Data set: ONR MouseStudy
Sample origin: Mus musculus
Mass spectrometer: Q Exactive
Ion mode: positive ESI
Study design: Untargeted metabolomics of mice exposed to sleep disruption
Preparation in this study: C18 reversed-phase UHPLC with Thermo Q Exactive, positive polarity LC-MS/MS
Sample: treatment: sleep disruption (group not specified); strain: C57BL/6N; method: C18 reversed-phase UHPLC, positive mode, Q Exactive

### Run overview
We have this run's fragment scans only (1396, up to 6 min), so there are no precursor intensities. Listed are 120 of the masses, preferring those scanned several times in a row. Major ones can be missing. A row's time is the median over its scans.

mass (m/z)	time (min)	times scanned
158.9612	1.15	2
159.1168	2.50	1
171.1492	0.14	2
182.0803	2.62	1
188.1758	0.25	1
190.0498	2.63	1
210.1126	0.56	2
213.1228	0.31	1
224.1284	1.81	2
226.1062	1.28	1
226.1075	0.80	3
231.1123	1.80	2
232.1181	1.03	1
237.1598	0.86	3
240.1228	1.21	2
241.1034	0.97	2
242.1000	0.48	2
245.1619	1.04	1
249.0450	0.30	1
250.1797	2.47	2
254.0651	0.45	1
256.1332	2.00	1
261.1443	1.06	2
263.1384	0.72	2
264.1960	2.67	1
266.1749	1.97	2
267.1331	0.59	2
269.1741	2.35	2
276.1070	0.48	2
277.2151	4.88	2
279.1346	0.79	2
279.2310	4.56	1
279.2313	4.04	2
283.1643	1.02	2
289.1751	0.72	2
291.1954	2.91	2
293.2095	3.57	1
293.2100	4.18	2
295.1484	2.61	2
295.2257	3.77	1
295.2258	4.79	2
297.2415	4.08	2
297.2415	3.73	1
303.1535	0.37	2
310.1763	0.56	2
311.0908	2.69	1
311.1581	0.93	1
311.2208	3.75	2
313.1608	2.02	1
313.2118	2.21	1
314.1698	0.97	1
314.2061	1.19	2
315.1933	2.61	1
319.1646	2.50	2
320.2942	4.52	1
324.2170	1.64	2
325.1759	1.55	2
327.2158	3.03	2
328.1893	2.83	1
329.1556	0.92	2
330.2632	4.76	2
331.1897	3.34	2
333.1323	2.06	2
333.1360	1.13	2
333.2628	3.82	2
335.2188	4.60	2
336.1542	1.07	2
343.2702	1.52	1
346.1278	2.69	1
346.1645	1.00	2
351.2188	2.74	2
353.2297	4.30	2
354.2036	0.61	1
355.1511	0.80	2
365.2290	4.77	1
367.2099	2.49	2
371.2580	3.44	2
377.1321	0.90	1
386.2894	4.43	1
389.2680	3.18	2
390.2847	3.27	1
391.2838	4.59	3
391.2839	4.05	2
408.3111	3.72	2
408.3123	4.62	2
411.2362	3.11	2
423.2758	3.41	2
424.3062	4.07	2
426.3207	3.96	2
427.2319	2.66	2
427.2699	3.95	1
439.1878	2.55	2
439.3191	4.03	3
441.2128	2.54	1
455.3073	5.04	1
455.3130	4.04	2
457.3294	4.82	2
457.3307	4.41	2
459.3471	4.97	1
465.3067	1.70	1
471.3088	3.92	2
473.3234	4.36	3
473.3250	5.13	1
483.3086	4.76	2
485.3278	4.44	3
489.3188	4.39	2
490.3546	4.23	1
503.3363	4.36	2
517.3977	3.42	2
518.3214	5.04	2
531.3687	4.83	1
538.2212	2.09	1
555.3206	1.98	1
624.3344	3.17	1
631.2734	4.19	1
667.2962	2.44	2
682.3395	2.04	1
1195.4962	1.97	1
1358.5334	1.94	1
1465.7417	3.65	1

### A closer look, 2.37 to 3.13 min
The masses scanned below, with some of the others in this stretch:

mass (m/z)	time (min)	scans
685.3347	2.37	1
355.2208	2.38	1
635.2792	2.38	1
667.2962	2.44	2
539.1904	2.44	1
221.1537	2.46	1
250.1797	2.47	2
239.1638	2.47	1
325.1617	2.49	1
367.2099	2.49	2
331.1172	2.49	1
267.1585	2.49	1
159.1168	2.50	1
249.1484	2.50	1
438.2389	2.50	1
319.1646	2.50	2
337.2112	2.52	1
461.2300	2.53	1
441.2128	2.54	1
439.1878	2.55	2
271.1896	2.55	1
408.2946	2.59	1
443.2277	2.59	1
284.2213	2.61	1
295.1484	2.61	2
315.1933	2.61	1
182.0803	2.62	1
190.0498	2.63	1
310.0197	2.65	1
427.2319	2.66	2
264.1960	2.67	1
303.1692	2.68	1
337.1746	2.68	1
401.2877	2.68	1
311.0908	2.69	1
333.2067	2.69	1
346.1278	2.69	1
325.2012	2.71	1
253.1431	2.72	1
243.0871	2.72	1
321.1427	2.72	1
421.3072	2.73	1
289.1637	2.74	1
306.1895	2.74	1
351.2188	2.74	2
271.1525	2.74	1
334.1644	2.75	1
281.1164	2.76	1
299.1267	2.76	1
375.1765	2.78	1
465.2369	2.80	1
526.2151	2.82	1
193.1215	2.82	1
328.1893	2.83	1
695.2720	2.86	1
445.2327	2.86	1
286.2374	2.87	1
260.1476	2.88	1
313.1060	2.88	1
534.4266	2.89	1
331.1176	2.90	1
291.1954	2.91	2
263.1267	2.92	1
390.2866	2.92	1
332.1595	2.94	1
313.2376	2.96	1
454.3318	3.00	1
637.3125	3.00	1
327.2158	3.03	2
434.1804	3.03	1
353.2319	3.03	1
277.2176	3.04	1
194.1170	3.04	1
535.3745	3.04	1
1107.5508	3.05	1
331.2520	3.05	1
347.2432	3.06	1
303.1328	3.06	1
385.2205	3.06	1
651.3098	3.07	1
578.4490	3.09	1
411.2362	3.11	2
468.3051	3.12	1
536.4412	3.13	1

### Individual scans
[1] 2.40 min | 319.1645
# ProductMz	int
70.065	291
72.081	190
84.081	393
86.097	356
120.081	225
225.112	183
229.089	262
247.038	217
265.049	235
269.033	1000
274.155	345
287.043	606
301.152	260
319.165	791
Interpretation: Tentative composition C17H23N2O4+. A better scan would help confirm this.
Annotated peaks: m/z 70.065 C4H8N+; m/z 72.081 C4H10N+; m/z 84.081 C5H10N+; m/z 86.097 C5H12N+; m/z 120.081 C8H10N+; m/z 225.112 C12H17O4+; m/z 229.089 C17H11N+•; m/z 319.165 C17H23N2O4+ precursor

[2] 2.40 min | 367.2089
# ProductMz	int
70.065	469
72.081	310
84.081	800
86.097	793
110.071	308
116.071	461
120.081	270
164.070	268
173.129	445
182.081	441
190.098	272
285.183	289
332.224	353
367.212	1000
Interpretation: Small ions: 120.081 C8H10N+, 116.071 C5H10NO2+, 86.097 C5H12N+, 84.081 C5H10N+, 72.081 C4H10N+, 70.065 C4H8N+. Possible markers: 120.081 (phenylalanine immonium), 86.097 (leucine or isoleucine immonium), 84.081 (lysine or pipecolate immonium). Formula: undetermined. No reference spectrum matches.

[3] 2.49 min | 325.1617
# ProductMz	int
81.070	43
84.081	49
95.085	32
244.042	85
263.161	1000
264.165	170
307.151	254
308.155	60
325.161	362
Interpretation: C15H26NaO6+; most likely C15H26O6 as [M+Na]+. No structure assigned.
Annotated peaks: m/z 81.070 C6H9+; m/z 263.161 C14H24NaO3+; m/z 307.151 C15H24NaO5+; m/z 325.161 C15H26NaO6+ precursor

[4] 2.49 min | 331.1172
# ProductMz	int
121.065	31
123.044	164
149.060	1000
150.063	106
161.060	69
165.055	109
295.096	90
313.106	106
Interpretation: C18H19O6+; most likely C18H18O6 as [M+H]+. No structure assigned. Class: Furanoid lignans.
Structure candidates for C18H18O6 [M+H]+, most likely first: 3,4-bis[(3,4-dihydroxyphenyl)methyl]oxolan-2-one, O=C1OCC(Cc2ccc(O)c(O)c2)C1Cc1ccc(O)c(O)c1: 13%; O=C1OCC(Cc2cc(O)cc(O)c2)C1Cc1cc(O)cc(O)c1 (in silico): 6%; other: 81%
Annotated peaks: m/z 123.044 C7H7O2+; m/z 149.060 C9H9O2+; m/z 161.060 C10H9O2+; m/z 165.055 C9H9O3+; m/z 295.096 C18H15O4+; m/z 313.106 C18H17O5+

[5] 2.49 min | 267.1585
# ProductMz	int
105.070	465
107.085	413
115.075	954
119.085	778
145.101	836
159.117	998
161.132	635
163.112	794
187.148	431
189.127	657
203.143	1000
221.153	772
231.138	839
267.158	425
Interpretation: Ion formula C15H23O4+; adduct and structure open.
Annotated peaks: m/z 105.070 C8H9+; m/z 107.085 C8H11+; m/z 115.075 C6H11O2+; m/z 119.085 C9H11+; m/z 145.101 C11H13+; m/z 159.117 C12H15+; m/z 161.132 C12H17+; m/z 163.112 C11H15O+; m/z 187.148 C14H19+; m/z 189.127 C13H17O+; m/z 203.143 C14H19O+; m/z 221.153 C14H21O2+; m/z 231.138 C15H19O2+; m/z 267.158 C15H23O4+ precursor

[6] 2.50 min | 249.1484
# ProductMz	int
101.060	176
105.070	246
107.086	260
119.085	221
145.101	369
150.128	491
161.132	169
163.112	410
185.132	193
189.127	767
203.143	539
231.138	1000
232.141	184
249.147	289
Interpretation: Ion formula C15H21O3+; adduct and structure open.
Annotated peaks: m/z 101.060 C5H9O2+; m/z 105.070 C8H9+; m/z 107.086 C8H11+; m/z 119.085 C9H11+; m/z 145.101 C11H13+; m/z 161.132 C12H17+; m/z 163.112 C11H15O+; m/z 185.132 C14H17+; m/z 189.127 C13H17O+; m/z 203.143 C14H19O+; m/z 231.138 C15H19O2+; m/z 249.147 C15H21O3+ precursor

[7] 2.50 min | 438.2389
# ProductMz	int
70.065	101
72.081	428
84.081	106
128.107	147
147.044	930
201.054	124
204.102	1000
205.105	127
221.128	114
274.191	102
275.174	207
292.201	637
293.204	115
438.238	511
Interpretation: Formula C25H31N3O4, ion [M+H]+. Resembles Dicoumaroyl Spermidine (O=C(C=Cc1ccc(O)cc1)NCCCCNCCCNC(=O)C=Cc1ccc(O)cc1) but not peak for peak; possibly an isomer. Class: Benzenoids / Benzene and substituted derivatives.
Annotated peaks: m/z 72.081 C4H10N+; m/z 147.044 C9H7O2+; m/z 204.102 C12H14NO2+; m/z 221.128 C12H17N2O2+; m/z 274.191 C16H24N3O+; m/z 275.174 C16H23N2O2+; m/z 292.201 C16H26N3O2+; m/z 438.238 C25H32N3O4+ precursor

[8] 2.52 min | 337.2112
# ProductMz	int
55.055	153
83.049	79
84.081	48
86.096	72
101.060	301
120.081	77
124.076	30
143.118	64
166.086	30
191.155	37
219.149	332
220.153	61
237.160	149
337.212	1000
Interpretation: Tentative composition C18H29N2O4+. A better scan would help confirm this.
Annotated peaks: m/z 55.055 C4H7+; m/z 83.049 C5H7O+; m/z 84.081 C5H10N+; m/z 86.096 C5H12N+; m/z 101.060 C5H9O2+; m/z 120.081 C8H10N+; m/z 124.076 C7H10NO+; m/z 143.118 C7H15N2O+; m/z 166.086 C9H12NO2+; m/z 191.155 C12H19N2+; m/z 219.149 C13H19N2O+; m/z 237.160 C13H21N2O2+; m/z 337.212 C18H29N2O4+ precursor

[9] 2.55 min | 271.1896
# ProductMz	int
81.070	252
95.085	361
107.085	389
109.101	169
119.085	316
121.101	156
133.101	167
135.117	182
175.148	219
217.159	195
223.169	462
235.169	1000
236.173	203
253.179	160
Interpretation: C15H27O4+; most likely C15H26O4 as [M+H]+. No structure assigned.
Structure candidates for C15H26O4 [M+H]+, most likely first: CC1CCC2C(C)(C)CC(C)(CO)C2(O)C1C(=O)O: 5%; CC1(CO)C(O)CCC2(C)C1CCCC21OCCO1: 5%; other: 90%
Annotated peaks: m/z 81.070 C6H9+; m/z 95.085 C7H11+; m/z 107.085 C8H11+; m/z 109.101 C8H13+; m/z 119.085 C9H11+; m/z 135.117 C10H15+; m/z 175.148 C13H19+; m/z 217.159 C15H21O+; m/z 223.169 C14H23O2+; m/z 235.169 C15H23O2+; m/z 253.179 C15H25O3+

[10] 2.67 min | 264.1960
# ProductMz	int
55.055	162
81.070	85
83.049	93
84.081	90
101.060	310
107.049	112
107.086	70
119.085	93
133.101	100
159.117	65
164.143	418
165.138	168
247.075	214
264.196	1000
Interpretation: Tentative composition C16H26NO2+.
Annotated peaks: m/z 55.055 C4H7+; m/z 81.070 C6H9+; m/z 83.049 C5H7O+; m/z 84.081 C5H10N+; m/z 101.060 C5H9O2+; m/z 107.049 C7H7O+; m/z 107.086 C8H11+; m/z 119.085 C9H11+; m/z 159.117 C12H15+; m/z 164.143 C11H18N+; m/z 264.196 C16H26NO2+ precursor

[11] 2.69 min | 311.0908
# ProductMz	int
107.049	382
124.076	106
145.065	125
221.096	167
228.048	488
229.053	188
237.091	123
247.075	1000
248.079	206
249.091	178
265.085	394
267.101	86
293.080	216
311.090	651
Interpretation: Ion formula C18H15O5+; adduct and structure open.
Annotated peaks: m/z 107.049 C7H7O+; m/z 145.065 C10H9O+; m/z 221.096 C16H13O+; m/z 237.091 C16H13O2+; m/z 247.075 C17H11O2+; m/z 249.091 C17H13O2+; m/z 265.085 C17H13O3+; m/z 267.101 C17H15O3+; m/z 293.080 C18H13O4+; m/z 311.090 C18H15O5+ precursor

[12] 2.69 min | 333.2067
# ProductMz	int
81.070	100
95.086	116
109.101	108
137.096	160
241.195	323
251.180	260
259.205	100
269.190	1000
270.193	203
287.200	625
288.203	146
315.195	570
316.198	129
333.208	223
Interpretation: Ion formula C20H29O4+; adduct and structure open.
Annotated peaks: m/z 81.070 C6H9+; m/z 95.086 C7H11+; m/z 109.101 C8H13+; m/z 137.096 C9H13O+; m/z 241.195 C18H25+; m/z 251.180 C19H23+; m/z 259.205 C18H27O+; m/z 269.190 C19H25O+; m/z 287.200 C19H27O2+; m/z 315.195 C20H27O3+; m/z 333.208 C20H29O4+ precursor

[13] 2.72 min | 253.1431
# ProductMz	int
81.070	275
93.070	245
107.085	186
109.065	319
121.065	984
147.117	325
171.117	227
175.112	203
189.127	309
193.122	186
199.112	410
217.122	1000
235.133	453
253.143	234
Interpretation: Ion formula C14H21O4+; adduct and structure open.
Annotated peaks: m/z 81.070 C6H9+; m/z 93.070 C7H9+; m/z 107.085 C8H11+; m/z 109.065 C7H9O+; m/z 121.065 C8H9O+; m/z 147.117 C11H15+; m/z 171.117 C13H15+; m/z 175.112 C12H15O+; m/z 189.127 C13H17O+; m/z 193.122 C12H17O2+; m/z 199.112 C14H15O+; m/z 217.122 C14H17O2+; m/z 235.133 C14H19O3+; m/z 253.143 C14H21O4+ precursor

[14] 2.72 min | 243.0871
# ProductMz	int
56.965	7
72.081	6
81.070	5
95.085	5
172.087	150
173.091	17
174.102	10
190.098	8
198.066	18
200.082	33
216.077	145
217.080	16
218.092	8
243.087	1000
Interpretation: C12H10N4O2, seen as [M+H]+. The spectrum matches lumichrome, Cc1cc2nc3[nH]c(=O)[nH]c(=O)c3nc2cc1C (MSI level 2). Compound class: Organoheterocyclic compounds / Pteridines and derivatives.
Annotated peaks: m/z 172.087 C10H10N3+; m/z 198.066 C11H8N3O+; m/z 200.082 C11H10N3O+; m/z 216.077 C11H10N3O2+; m/z 243.087 C12H11N4O2+ precursor

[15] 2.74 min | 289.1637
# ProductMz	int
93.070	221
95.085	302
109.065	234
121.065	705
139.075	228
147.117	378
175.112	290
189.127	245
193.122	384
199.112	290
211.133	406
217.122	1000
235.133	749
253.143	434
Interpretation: C14H25O6+; most likely C14H24O6 as [M+H]+. No structure assigned.
Structure candidates for C14H24O6 [M+H]+, most likely first: 3,10-dihydroxy-4,9-dimethyldodec-6-enedioic acid, CC(CC=CCC(C)C(O)CC(=O)O)C(O)CC(=O)O: 30%; other: 70%
Annotated peaks: m/z 93.070 C7H9+; m/z 95.085 C7H11+; m/z 109.065 C7H9O+; m/z 121.065 C8H9O+; m/z 139.075 C8H11O2+; m/z 147.117 C11H15+; m/z 175.112 C12H15O+; m/z 189.127 C13H17O+; m/z 193.122 C12H17O2+; m/z 199.112 C14H15O+; m/z 211.133 C12H19O3+; m/z 217.122 C14H17O2+; m/z 235.133 C14H19O3+; m/z 253.143 C14H21O4+

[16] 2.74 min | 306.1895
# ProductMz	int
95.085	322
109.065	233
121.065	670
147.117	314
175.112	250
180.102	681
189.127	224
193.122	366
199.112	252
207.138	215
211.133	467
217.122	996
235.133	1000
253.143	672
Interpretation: Elutes with scan 15, and together they fit one molecule, C14H24O6, as [M+H]+ there and [M+NH4]+ here. The ion is then C14H28NO6+.
Structure candidates for C14H24O6 [M+NH4]+, most likely first: 3,10-dihydroxy-4,9-dimethyldodec-6-enedioic acid, CC(CC=CCC(C)C(O)CC(=O)O)C(O)CC(=O)O: 29%; other: 71%
Annotated peaks: m/z 95.085 C7H11+; m/z 109.065 C7H9O+; m/z 121.065 C8H9O+; m/z 147.117 C11H15+; m/z 175.112 C12H15O+; m/z 189.127 C13H17O+; m/z 193.122 C12H17O2+; m/z 207.138 C13H19O2+; m/z 211.133 C12H19O3+; m/z 217.122 C14H17O2+; m/z 235.133 C14H19O3+; m/z 253.143 C14H21O4+

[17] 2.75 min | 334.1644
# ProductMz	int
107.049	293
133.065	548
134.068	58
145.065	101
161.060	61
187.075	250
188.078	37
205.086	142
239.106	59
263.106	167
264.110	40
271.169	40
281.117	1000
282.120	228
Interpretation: C18H24NO5+; most likely C18H20O5 as [M+NH4]+. No structure assigned.
Annotated peaks: m/z 107.049 C7H7O+; m/z 133.065 C9H9O+; m/z 145.065 C10H9O+; m/z 161.060 C10H9O2+; m/z 187.075 C12H11O2+; m/z 205.086 C12H13O3+; m/z 239.106 C16H15O2+; m/z 263.106 C18H15O2+; m/z 281.117 C18H17O3+

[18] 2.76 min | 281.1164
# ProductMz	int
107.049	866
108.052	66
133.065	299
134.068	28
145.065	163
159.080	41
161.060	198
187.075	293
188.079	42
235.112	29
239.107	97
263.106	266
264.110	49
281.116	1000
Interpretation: Elutes with scan 17, and together they fit one molecule, C18H20O5, as [M+NH4]+ there and [M+H-2H2O]+ here. That would make the ion C18H17O3+.
Annotated peaks: m/z 107.049 C7H7O+; m/z 133.065 C9H9O+; m/z 145.065 C10H9O+; m/z 159.080 C11H11O+; m/z 161.060 C10H9O2+; m/z 187.075 C12H11O2+; m/z 239.107 C16H15O2+; m/z 263.106 C18H15O2+; m/z 281.116 C18H17O3+ precursor

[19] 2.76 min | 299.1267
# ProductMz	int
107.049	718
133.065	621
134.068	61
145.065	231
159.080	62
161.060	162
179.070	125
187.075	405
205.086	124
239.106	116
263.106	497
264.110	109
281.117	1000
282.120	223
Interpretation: Comes out with scan 17, and together they fit one molecule, C18H20O5, as [M+NH4]+ there and [M+H-H2O]+ here. Without that clue: Neutral formula C18H18O4 ([M+H]+); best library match Enterolactone, SMILES O=C1OCC(Cc2cccc(O)c2)C1Cc1cccc(O)c1. Class: Lignans, neolignans and related compounds > Furanoid lignans.
Annotated peaks: m/z 107.049 C7H7O+; m/z 133.065 C9H9O+; m/z 145.065 C10H9O+; m/z 159.080 C11H11O+; m/z 161.060 C10H9O2+; m/z 179.070 C10H11O3+; m/z 187.075 C12H11O2+; m/z 205.086 C12H13O3+; m/z 239.106 C16H15O2+; m/z 263.106 C18H15O2+; m/z 281.117 C18H17O3+

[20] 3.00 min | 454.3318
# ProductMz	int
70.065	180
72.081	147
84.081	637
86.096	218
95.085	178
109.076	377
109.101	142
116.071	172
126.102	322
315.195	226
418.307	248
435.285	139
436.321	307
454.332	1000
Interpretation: Tentative composition C29H44NO3+.
Annotated peaks: m/z 70.065 C4H8N+; m/z 72.081 C4H10N+; m/z 84.081 C5H10N+; m/z 86.096 C5H12N+; m/z 95.085 C7H11+; m/z 109.101 C8H13+; m/z 116.071 C5H10NO2+; m/z 315.195 C20H27O3+; m/z 436.321 C29H42NO2+; m/z 454.332 C29H44NO3+ precursor

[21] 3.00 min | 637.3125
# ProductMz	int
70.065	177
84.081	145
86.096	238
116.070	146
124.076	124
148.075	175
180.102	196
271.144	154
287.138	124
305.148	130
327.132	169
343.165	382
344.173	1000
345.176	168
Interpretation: Small ions: 116.070 C5H10NO2+, 86.096 C5H12N+, 84.081 C5H10N+, 70.065 C4H8N+. Possible markers: 86.096 (leucine or isoleucine immonium), 70.065 (proline immonium). Formula: undetermined. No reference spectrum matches.

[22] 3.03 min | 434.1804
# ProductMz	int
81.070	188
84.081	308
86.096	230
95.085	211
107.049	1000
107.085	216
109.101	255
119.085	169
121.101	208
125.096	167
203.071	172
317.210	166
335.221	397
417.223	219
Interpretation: Ion formula C22H28NO8+; adduct and structure open. A better scan would help confirm this.
Annotated peaks: m/z 81.070 C6H9+; m/z 95.085 C7H11+; m/z 107.049 C7H7O+; m/z 107.085 C8H11+; m/z 109.101 C8H13+; m/z 119.085 C9H11+; m/z 125.096 C8H13O+; m/z 203.071 C12H11O3+

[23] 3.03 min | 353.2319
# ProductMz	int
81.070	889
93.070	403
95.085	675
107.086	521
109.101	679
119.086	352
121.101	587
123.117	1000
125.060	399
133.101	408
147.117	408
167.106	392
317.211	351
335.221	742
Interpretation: Neutral losses: H2O to 335.221, 2 H2O to 317.211. Small ions: 147.117 C11H15+, 123.117 C9H15+, 119.086 C9H11+, 109.101 C8H13+, 107.086 C8H11+, 95.085 C7H11+, 93.070 C7H9+, 81.070 C6H9+. Formula: undetermined. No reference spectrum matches.

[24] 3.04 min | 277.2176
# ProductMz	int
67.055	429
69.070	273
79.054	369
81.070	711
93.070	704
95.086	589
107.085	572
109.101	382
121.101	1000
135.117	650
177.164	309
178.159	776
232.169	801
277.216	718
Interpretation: Small ions: 135.117 C10H15+, 109.101 C8H13+, 107.085 C8H11+, 95.086 C7H11+, 93.070 C7H9+, 81.070 C6H9+, 79.054 C6H7+, 69.070 C5H9+, 67.055 C5H7+. Formula: undetermined. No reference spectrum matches.

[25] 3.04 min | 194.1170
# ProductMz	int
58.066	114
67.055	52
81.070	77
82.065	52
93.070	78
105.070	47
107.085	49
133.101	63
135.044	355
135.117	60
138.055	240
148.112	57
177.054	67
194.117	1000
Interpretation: C11H16NO2+; most likely C11H15NO2 as [M+H]+. No structure assigned.
Annotated peaks: m/z 58.066 C3H8N+; m/z 67.055 C5H7+; m/z 81.070 C6H9+; m/z 82.065 C5H8N+; m/z 93.070 C7H9+; m/z 105.070 C8H9+; m/z 107.085 C8H11+; m/z 135.044 C8H7O2+; m/z 135.117 C10H15+; m/z 138.055 C7H8NO2+; m/z 148.112 C10H14N+; m/z 194.117 C11H16NO2+ precursor

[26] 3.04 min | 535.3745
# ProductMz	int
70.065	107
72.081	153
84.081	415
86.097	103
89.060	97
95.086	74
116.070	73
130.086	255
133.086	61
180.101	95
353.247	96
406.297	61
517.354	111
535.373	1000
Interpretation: Small ions: 116.070 C5H10NO2+, 95.086 C7H11+, 89.060 C4H9O2+, 86.097 C5H12N+, 84.081 C5H10N+, 72.081 C4H10N+, 70.065 C4H8N+. Possible markers: 89.060 (polyethylene glycol unit), 86.097 (leucine or isoleucine immonium), 84.081 (lysine or pipecolate immonium). Formula candidates: C30H51N2O6+, score 0.27. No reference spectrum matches. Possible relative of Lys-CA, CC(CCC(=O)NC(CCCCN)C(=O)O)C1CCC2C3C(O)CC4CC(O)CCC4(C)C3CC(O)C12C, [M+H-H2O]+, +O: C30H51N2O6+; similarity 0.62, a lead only.

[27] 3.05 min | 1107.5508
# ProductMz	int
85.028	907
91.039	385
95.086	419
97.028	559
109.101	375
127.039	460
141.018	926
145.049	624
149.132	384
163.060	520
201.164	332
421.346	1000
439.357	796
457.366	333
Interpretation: Tentatively CC1(C)CC2C3=CCC4C5(C)CCC(OC6OC(C(=O)O)C(O)C(O)C6OC6OC(CO)C(O)C(O)C6OC6OC(CO)C(O)C(O)C6O)C(C)(CO)C5CCC4(C)C3(C)CCC2(C)C(OC2OCC(O)C(O)C2O)C1O or a related isomer (C53H86O24, [M+H]+). Class: Prenol lipids.
Annotated peaks: m/z 85.028 C4H5O2+; m/z 91.039 C3H7O3+; m/z 95.086 C7H11+; m/z 97.028 C5H5O2+; m/z 109.101 C8H13+; m/z 127.039 C6H7O3+; m/z 141.018 C6H5O4+; m/z 145.049 C6H9O4+; m/z 149.132 C11H17+; m/z 163.060 C6H11O5+; m/z 201.164 C15H21+; m/z 421.346 C30H45O+; m/z 439.357 C30H47O2+; m/z 457.366 C30H49O3+

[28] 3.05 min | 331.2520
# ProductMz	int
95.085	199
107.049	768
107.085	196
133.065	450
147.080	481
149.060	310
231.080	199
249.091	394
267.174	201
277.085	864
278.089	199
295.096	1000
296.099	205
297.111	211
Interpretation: Small ions: 107.085 C8H11+, 95.085 C7H11+. Formula: undetermined. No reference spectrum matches.

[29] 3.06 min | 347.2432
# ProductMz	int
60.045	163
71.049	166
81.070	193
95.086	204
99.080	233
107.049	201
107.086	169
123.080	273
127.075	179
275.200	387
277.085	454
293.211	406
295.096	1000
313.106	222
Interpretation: C18H35O6+; most likely C18H34O6 as [M+H]+. No structure assigned.
Annotated peaks: m/z 71.049 C4H7O+; m/z 81.070 C6H9+; m/z 95.086 C7H11+; m/z 99.080 C6H11O+; m/z 107.049 C7H7O+; m/z 107.086 C8H11+; m/z 123.080 C8H11O+; m/z 127.075 C7H11O2+; m/z 275.200 C18H27O2+; m/z 293.211 C18H29O3+

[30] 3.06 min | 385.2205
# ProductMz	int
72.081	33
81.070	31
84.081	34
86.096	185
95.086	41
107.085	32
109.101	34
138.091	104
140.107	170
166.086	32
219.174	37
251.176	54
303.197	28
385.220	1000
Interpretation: Small ions: 109.101 C8H13+, 107.085 C8H11+, 95.086 C7H11+, 86.096 C5H12N+, 84.081 C5H10N+, 81.070 C6H9+, 72.081 C4H10N+. Possible markers: 86.096 (leucine or isoleucine immonium), 84.081 (lysine or pipecolate immonium). Formula: undetermined. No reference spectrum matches.

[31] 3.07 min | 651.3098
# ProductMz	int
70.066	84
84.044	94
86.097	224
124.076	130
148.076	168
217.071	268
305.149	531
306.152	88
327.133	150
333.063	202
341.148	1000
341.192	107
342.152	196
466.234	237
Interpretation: Small ions: 86.097 C5H12N+, 84.044 C4H6NO+, 70.066 C4H8N+. Possible markers: 86.097 (leucine or isoleucine immonium). Formula: undetermined. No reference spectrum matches.

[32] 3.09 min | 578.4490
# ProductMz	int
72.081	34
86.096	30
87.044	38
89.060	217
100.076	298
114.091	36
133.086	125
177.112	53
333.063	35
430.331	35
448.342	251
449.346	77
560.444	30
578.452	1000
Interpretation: Tentatively CC(=O)NCCCCNCCCNC(=O)CCC(C)C1CCC2C3C(O)C(O)C4CC(O)CCC4(C)C3CCC12C or a related isomer (C33H59N3O5, [M+H]+). Class: Steroids and steroid derivatives.
Structure candidates for C33H59N3O5 [M+H]+, most likely first: CC(=O)NCCCCNCCCNC(=O)CCC(C)C1CCC2C3C(O)C(O)C4CC(O)CCC4(C)C3CCC12C: 40%; N-acetyl-spermidine-CA, CC(=O)NCCCCNCCCNC(=O)CCC(C)C1CCC2C3C(O)CC4CC(O)CCC4(C)C3CC(O)C12C: 5%; other: 55%
Annotated peaks: m/z 72.081 C4H10N+; m/z 86.096 C5H12N+; m/z 87.044 C4H7O2+; m/z 100.076 C5H10NO+; m/z 114.091 C6H12NO+; m/z 430.331 C27H44NO3+; m/z 448.342 C27H46NO4+; m/z 560.444 C33H58N3O4+; m/z 578.452 C33H60N3O5+ precursor

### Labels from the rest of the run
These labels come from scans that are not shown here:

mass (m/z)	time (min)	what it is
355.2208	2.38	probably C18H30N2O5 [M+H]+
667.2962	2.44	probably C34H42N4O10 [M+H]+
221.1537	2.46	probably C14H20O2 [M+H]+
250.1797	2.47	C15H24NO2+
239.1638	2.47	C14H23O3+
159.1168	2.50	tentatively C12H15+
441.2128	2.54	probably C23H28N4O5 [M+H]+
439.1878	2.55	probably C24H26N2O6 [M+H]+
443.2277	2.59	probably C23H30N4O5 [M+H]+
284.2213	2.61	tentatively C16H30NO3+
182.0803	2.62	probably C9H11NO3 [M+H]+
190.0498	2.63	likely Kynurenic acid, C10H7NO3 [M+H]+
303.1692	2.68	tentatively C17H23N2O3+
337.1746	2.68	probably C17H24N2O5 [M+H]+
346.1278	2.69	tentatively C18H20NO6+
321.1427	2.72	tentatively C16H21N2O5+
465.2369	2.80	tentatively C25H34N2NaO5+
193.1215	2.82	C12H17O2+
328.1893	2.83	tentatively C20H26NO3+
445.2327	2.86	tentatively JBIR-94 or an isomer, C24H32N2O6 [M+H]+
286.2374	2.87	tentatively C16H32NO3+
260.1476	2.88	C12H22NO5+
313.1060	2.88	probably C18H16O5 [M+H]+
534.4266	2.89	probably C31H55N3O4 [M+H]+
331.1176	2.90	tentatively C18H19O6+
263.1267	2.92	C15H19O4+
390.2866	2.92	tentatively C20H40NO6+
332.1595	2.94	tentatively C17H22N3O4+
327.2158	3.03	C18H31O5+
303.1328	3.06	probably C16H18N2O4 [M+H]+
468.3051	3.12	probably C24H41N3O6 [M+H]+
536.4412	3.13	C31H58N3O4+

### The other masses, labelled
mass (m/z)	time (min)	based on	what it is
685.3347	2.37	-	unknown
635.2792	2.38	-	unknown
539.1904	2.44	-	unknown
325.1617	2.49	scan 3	probably C15H26O6 [M+Na]+
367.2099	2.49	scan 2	unknown
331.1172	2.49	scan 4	probably C18H18O6 [M+H]+
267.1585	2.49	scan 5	C15H23O4+
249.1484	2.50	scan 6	C15H21O3+
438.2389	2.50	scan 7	tentatively Dicoumaroyl Spermidine or an isomer, C25H31N3O4 [M+H]+
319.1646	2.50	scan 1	tentatively C17H23N2O4+
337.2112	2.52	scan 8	tentatively C18H29N2O4+
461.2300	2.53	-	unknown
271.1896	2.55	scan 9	probably C15H26O4 [M+H]+
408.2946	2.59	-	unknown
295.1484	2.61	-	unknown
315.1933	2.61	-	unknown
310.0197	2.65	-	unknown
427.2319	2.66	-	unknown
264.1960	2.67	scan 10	tentatively C16H26NO2+
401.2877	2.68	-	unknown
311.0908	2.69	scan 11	C18H15O5+
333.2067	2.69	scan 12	C20H29O4+
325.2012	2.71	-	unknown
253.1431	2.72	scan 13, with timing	probably [M+H-2H2O]+ of the molecule that gives 289.1637 (C14H24O6)
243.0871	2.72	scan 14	putatively lumichrome, C12H10N4O2 [M+H]+
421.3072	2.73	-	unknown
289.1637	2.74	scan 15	probably C14H24O6 [M+H]+
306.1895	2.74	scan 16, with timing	probably [M+NH4]+ of the molecule that gives 289.1637 (C14H24O6)
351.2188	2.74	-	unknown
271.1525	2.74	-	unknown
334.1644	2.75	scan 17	probably C18H20O5 [M+NH4]+
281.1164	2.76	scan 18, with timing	probably [M+H-H2O]+ of the molecule that gives 299.1267 (putatively Enterolactone)
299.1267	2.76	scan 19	putatively Enterolactone, C18H18O4 [M+H]+
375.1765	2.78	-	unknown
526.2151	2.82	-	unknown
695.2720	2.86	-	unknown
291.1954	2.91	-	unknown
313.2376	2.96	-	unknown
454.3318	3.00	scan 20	tentatively C29H44NO3+
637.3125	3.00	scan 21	unknown
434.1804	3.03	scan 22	probably C22H28NO8+
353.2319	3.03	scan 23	unknown
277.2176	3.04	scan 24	unknown
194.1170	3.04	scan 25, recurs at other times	probably C11H15NO2 [M+H]+ (perhaps background, or a peak's tail)
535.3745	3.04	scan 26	unknown
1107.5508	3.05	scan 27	tentatively CC1(C)CC2C3=CCC4C5(C)CCC(OC6OC(C(=O)O)C(O)C(O)C6OC6OC(CO)C(O)C(O)C6OC6OC(CO)C(O)C(O)C6O)C(C)(CO)C5CCC4(C)C3(C)CCC2(C)C(OC2OCC(O)C(O)C2O)C1O or an isomer, C53H86O24 [M+H]+
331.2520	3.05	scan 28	unknown
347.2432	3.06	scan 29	probably C18H34O6 [M+H]+
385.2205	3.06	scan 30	unknown
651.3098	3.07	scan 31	unknown
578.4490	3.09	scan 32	tentatively CC(=O)NCCCCNCCCNC(=O)CCC(C)C1CCC2C3C(O)C(O)C4CC(O)CCC4(C)C3CCC12C or an isomer, C33H59N3O5 [M+H]+
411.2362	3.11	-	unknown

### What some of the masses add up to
- At 2.74 min, 3 masses probably come from one molecule, C14H24O6: 289.1637 [M+H]+, 306.1895 [M+NH4]+ and 253.1431 [M+H-2H2O]+.
- At 2.76 min, 2 masses probably come from one molecule, putatively Enterolactone (C18H18O4): 299.1267 [M+H]+ and 281.1164 [M+H-H2O]+.